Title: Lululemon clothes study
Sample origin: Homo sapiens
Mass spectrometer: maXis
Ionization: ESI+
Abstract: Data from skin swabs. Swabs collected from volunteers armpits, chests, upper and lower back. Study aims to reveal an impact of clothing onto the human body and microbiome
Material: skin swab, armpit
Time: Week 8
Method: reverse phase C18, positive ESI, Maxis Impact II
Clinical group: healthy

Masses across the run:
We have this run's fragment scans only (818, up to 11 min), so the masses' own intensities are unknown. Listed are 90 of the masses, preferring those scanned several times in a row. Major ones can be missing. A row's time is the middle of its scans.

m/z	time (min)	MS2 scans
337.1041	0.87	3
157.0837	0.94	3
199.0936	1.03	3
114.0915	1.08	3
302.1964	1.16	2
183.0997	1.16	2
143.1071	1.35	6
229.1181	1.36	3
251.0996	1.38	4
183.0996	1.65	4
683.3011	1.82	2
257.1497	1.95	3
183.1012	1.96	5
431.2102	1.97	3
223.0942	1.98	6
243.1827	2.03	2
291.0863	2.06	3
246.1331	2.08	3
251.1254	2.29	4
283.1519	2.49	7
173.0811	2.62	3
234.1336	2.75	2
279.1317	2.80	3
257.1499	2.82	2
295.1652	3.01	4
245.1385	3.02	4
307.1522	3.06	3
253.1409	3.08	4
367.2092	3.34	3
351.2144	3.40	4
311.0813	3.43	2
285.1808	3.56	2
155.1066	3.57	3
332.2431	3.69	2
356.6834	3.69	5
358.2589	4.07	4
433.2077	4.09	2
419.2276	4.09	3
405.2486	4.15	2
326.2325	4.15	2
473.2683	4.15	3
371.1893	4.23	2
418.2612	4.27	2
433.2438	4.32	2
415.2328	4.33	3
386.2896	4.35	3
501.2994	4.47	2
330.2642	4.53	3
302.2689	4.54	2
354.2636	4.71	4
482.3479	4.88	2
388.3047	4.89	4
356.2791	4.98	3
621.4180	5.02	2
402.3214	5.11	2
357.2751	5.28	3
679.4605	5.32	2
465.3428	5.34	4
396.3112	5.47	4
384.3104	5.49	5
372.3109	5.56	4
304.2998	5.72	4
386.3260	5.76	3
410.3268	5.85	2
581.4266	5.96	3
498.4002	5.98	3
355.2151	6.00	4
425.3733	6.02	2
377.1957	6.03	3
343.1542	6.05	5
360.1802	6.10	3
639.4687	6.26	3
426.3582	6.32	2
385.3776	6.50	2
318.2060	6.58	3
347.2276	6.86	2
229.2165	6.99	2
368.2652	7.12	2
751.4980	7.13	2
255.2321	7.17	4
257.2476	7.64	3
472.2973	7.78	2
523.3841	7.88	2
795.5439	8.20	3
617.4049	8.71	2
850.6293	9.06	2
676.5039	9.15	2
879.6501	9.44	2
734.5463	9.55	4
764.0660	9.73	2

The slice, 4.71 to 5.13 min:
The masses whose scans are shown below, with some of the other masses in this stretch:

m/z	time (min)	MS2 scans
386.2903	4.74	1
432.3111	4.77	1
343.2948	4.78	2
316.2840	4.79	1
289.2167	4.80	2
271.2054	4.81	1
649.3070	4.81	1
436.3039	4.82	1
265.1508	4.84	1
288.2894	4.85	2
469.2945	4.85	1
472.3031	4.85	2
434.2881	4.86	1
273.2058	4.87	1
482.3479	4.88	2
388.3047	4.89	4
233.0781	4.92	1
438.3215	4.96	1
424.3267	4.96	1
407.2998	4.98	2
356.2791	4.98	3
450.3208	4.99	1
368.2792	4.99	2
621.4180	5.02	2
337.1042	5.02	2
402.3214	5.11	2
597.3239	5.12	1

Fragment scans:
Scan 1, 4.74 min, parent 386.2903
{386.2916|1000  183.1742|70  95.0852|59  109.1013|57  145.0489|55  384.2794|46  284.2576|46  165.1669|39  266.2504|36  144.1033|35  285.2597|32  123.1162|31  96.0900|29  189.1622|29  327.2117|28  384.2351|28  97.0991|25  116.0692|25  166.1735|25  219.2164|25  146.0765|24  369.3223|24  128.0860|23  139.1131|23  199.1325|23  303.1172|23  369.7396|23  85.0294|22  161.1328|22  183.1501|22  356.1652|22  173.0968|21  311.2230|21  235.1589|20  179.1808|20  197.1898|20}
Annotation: Best ion formula, uncertain: C21H40NO5+.
Assigned peaks: 85.0294 C4H5O2+ | 95.0852 C7H11+ | 109.1013 C8H13+ | 116.0692 C5H10NO2+ | 123.1162 C9H15+ | 139.1131 C9H15O+ | 144.1033 C7H14NO2+ | 145.0489 C6H9O4+ | 161.1328 C12H17+ | 173.0968 C12H13O+ | 179.1808 C13H23+ | 183.1742 C12H23O+ | 189.1622 C14H21+ | 197.1898 C13H25O+ (C8H15NO4 lost) | 199.1325 C11H19O3+ (C10H21NO2 lost) | 266.2504 C17H32NO+ (C4H8O4 lost) | 284.2576 C17H34NO2+ (C4H6O3 lost) | 311.2230 C18H31O4+ (C3H9NO lost) | 386.2916 precursor

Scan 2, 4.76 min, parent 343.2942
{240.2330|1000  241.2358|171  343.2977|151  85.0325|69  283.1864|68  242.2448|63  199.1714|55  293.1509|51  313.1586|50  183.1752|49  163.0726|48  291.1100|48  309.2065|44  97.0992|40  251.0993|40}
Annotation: Best ion formula, uncertain: C19H39N2O3+.
Assigned peaks: 183.1752 C12H23O+ (C7H16N2O2 lost) | 199.1714 C12H23O2+ (C7H16N2O lost) | 240.2330 C15H30NO+ (C4H9NO2 lost) | 343.2977 precursor

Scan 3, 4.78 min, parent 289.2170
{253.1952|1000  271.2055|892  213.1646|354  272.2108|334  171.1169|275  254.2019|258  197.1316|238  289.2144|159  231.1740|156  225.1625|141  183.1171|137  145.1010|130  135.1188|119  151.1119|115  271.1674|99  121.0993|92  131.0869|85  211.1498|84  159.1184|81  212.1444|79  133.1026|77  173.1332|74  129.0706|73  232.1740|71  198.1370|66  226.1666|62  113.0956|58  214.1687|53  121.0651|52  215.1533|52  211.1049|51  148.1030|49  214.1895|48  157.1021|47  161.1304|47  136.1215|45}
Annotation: Ion C19H29O2+, likely [M+H]+ of C19H28O2; structure open.
Assigned peaks: 113.0956 C7H13O+ (C12H16O lost) | 121.0651 C8H9O+ (C11H20O lost) | 129.0706 C10H9+ (C9H20O2 lost) | 131.0869 C10H11+ (C9H18O2 lost) | 133.1026 C10H13+ (C9H16O2 lost) | 135.1188 C10H15+ (C9H14O2 lost) | 145.1010 C11H13+ (C8H16O2 lost) | 151.1119 C10H15O+ (C9H14O lost) | 157.1021 C12H13+ (C7H16O2 lost) | 159.1184 C12H15+ (C7H14O2 lost) | 171.1169 C13H15+ (C6H14O2 lost) | 173.1332 C13H17+ (C6H12O2 lost) | 211.1498 C16H19+ | 213.1646 C16H21+ (C3H8O2 lost) | 225.1625 C17H21+ | 231.1740 C16H23O+ (C3H6O lost) | 253.1952 C19H25+ (2 H2O lost) | 271.2055 C19H27O+ (H2O lost) | 289.2144 precursor
Possible structures for C19H28O2 [M+H]+ (probability): Dehydroepiandrosterone, CC12CCC3C(CC=C4CC(O)CCC43C)C1CCC2=O (0.13) | not listed (0.87)

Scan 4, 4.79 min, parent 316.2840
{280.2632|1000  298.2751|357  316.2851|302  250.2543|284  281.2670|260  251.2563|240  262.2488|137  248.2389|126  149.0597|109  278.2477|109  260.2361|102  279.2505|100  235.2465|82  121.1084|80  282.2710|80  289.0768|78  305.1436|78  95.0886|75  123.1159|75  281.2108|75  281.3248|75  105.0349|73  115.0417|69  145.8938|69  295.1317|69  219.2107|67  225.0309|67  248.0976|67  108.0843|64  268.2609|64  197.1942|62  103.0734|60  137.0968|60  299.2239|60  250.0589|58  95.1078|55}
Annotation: The ion is C18H38NO3+.
Assigned peaks: 123.1159 C9H15+ | 137.0968 C9H13O+ | 219.2107 C16H27+ | 248.2389 C17H30N+ | 250.2543 C17H32N+ | 268.2609 C17H34NO+ (CH4O2 lost) | 280.2632 C18H34NO+ (2 H2O lost) | 298.2751 C18H36NO2+ (H2O lost) | 316.2851 precursor

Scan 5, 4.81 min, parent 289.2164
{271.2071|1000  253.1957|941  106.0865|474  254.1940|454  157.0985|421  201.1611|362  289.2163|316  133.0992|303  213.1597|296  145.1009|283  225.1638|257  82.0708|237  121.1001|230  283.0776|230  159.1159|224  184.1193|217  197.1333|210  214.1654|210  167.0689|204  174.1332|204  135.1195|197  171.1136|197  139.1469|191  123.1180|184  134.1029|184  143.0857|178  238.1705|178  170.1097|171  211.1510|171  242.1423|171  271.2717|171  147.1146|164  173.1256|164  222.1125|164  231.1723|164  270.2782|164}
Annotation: The ion is C19H29O2+.

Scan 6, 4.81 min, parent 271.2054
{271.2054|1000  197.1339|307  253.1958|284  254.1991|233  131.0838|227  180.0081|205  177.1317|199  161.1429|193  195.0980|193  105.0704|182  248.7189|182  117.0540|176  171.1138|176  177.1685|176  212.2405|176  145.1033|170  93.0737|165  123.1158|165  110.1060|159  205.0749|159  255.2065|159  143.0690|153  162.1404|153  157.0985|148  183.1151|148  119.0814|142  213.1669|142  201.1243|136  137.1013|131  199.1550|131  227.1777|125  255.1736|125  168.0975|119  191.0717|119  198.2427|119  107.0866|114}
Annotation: Best ion formula, uncertain: C19H27O+. Some main peaks are unassigned, so the spectrum may be mixed.

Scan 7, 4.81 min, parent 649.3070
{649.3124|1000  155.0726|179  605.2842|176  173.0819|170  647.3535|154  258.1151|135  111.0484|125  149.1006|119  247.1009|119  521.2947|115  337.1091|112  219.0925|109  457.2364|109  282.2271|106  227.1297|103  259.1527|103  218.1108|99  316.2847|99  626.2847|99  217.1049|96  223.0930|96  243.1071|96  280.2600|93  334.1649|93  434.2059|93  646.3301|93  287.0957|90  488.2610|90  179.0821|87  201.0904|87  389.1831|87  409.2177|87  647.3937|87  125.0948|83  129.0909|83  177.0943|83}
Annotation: Best ion formula, uncertain: C30H49O15+. Another ion of the same compound would help confirm this.

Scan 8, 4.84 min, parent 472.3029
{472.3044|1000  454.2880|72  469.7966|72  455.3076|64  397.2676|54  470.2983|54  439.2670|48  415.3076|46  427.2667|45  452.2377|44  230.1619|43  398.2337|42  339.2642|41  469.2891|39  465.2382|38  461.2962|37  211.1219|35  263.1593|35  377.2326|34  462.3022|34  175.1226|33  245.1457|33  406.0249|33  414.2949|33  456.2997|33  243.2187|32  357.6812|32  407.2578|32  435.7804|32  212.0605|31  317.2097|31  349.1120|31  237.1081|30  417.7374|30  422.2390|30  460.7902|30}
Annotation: [M+Na]+ of C26H43NO5; a weak lead is Glycoursodeoxycholic acid, CC(CCC(=O)NCC(=O)O)C1CCC2C3C(O)CC4CC(O)CCC4(C)C3CCC12C or something close to it. Another ion of the same compound would help confirm this.
Assigned peaks: 237.1081 C11H18NaO4+ | 263.1593 C14H24NaO3+ | 339.2642 C22H36NaO+ (C4H7NO4 lost) | 397.2676 C24H38NaO3+ (C2H5NO2 lost) | 398.2337 C22H33NNaO4+ (C4H10O lost) | 414.2949 C24H41NNaO3+ (C2H2O2 lost) | 454.2880 C26H41NNaO4+ (H2O lost) | 472.3044 precursor

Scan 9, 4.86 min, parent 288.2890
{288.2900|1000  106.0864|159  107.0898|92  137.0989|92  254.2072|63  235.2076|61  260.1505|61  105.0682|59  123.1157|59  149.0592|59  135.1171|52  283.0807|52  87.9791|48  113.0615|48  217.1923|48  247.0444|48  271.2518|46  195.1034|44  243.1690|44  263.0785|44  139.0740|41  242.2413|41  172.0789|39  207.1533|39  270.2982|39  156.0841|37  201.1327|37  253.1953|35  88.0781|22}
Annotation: Best ion formula, uncertain: C17H38NO2+.

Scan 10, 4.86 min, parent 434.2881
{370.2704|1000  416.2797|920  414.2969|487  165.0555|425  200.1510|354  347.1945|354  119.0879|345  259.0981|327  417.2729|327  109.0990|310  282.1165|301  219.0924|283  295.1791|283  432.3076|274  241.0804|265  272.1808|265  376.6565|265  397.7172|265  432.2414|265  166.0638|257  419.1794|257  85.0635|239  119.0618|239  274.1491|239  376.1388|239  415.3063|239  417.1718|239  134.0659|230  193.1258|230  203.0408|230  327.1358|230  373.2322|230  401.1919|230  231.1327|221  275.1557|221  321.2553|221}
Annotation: Best ion formula, uncertain: C25H40NO5+. Some main peaks are unassigned, so the spectrum may be mixed.

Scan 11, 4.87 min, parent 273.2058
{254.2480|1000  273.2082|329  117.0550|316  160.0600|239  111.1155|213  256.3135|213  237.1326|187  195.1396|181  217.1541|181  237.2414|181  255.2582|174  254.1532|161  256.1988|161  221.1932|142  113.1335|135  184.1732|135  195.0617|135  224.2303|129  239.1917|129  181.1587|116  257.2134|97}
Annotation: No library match. Formula: undetermined. Fragments with one fitting formula: 113.1335 C8H17+, 111.1155 C8H15+.

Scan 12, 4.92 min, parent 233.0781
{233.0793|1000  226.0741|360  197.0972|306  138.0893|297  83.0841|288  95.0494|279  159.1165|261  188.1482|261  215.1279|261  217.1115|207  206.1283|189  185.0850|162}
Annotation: Best ion formula, uncertain: C11H14NaO4+. A better scan would help confirm this.

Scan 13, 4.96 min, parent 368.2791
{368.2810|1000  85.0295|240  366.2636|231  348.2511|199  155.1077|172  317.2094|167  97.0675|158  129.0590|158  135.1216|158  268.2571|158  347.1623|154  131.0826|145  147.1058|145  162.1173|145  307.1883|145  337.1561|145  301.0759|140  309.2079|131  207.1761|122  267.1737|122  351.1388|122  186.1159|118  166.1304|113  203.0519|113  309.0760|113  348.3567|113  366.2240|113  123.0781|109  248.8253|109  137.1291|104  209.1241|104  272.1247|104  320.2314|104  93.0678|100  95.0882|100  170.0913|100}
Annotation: Best ion formula, uncertain: C21H38NO4+.

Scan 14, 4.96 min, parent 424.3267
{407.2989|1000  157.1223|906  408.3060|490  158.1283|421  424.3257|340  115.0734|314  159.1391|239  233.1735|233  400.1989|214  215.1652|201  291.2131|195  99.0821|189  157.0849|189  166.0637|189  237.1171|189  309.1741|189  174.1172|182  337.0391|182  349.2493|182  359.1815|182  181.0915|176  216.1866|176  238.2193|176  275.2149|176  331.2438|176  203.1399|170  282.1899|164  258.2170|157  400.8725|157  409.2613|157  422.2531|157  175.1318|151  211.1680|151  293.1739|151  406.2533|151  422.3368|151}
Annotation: The ion is C21H46NO7+. A better scan would help confirm this.

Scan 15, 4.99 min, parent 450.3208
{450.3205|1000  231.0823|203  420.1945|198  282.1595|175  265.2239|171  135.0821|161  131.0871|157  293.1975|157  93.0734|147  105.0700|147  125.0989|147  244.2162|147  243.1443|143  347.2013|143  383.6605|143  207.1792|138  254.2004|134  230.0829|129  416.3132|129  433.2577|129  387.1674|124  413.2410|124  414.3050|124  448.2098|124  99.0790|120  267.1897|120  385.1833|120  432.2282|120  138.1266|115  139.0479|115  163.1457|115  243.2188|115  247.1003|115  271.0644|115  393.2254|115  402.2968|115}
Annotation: Best ion formula, uncertain: C26H44NO5+. A better scan would help confirm this.

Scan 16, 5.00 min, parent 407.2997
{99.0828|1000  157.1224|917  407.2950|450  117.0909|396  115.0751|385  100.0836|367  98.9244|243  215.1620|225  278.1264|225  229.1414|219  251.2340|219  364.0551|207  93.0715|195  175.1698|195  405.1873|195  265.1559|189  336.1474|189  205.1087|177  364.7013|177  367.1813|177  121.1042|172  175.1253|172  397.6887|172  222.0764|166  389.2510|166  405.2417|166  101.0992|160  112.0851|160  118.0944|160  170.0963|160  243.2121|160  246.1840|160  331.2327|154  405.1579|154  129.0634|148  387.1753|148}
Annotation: The ion is C21H43O7+. A better scan would help confirm this. Some main peaks are unassigned, so the spectrum may be mixed.

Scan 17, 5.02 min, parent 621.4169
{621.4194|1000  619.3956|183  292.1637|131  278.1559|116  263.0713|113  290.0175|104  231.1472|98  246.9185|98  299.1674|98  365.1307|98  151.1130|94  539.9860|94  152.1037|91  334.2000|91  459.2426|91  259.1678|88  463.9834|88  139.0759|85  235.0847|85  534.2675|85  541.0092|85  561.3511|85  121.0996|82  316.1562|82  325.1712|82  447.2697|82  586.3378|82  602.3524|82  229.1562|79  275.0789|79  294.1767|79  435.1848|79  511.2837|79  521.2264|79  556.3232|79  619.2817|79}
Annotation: Best ion formula, uncertain: C30H62NaO11+. Another ion of the same compound would help confirm this.

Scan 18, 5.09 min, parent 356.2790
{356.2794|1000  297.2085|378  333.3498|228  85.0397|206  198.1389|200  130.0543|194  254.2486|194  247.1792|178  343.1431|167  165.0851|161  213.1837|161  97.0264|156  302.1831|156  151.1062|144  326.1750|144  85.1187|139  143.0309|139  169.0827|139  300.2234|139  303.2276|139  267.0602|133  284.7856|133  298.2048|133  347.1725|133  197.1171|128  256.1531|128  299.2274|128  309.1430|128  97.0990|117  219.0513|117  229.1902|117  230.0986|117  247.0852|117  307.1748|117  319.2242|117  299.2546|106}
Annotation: Best ion formula, uncertain: C20H38NO4+. A better scan would help confirm this. Some main peaks are unassigned, so the spectrum may be mixed.

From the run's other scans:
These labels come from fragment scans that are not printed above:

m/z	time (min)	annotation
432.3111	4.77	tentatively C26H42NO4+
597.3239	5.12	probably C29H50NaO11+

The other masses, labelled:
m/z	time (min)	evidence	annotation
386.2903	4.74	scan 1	tentatively C21H40NO5+
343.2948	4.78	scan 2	tentatively C19H39N2O3+
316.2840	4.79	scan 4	C18H38NO3+
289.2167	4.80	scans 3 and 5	probably C19H28O2 [M+H]+
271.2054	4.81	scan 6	tentatively C19H27O+ (the spectrum may be mixed)
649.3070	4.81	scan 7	tentatively C30H49O15+
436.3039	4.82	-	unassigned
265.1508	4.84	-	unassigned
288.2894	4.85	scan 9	tentatively C17H38NO2+
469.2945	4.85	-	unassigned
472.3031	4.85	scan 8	tentatively Glycoursodeoxycholic acid or an isomer, C26H43NO5 [M+Na]+
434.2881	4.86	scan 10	tentatively C25H40NO5+ (the spectrum may be mixed)
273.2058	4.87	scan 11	unassigned
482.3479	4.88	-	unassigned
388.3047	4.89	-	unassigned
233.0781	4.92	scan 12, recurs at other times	tentatively C11H14NaO4+ (perhaps background, or a peak's tail)
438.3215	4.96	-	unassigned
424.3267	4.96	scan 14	probably C21H46NO7+
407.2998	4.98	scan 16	probably C21H43O7+ (the spectrum may be mixed)
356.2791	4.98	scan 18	tentatively C20H38NO4+ (the spectrum may be mixed)
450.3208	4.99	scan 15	tentatively C26H44NO5+
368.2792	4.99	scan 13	tentatively C21H38NO4+
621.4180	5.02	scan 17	tentatively C30H62NaO11+
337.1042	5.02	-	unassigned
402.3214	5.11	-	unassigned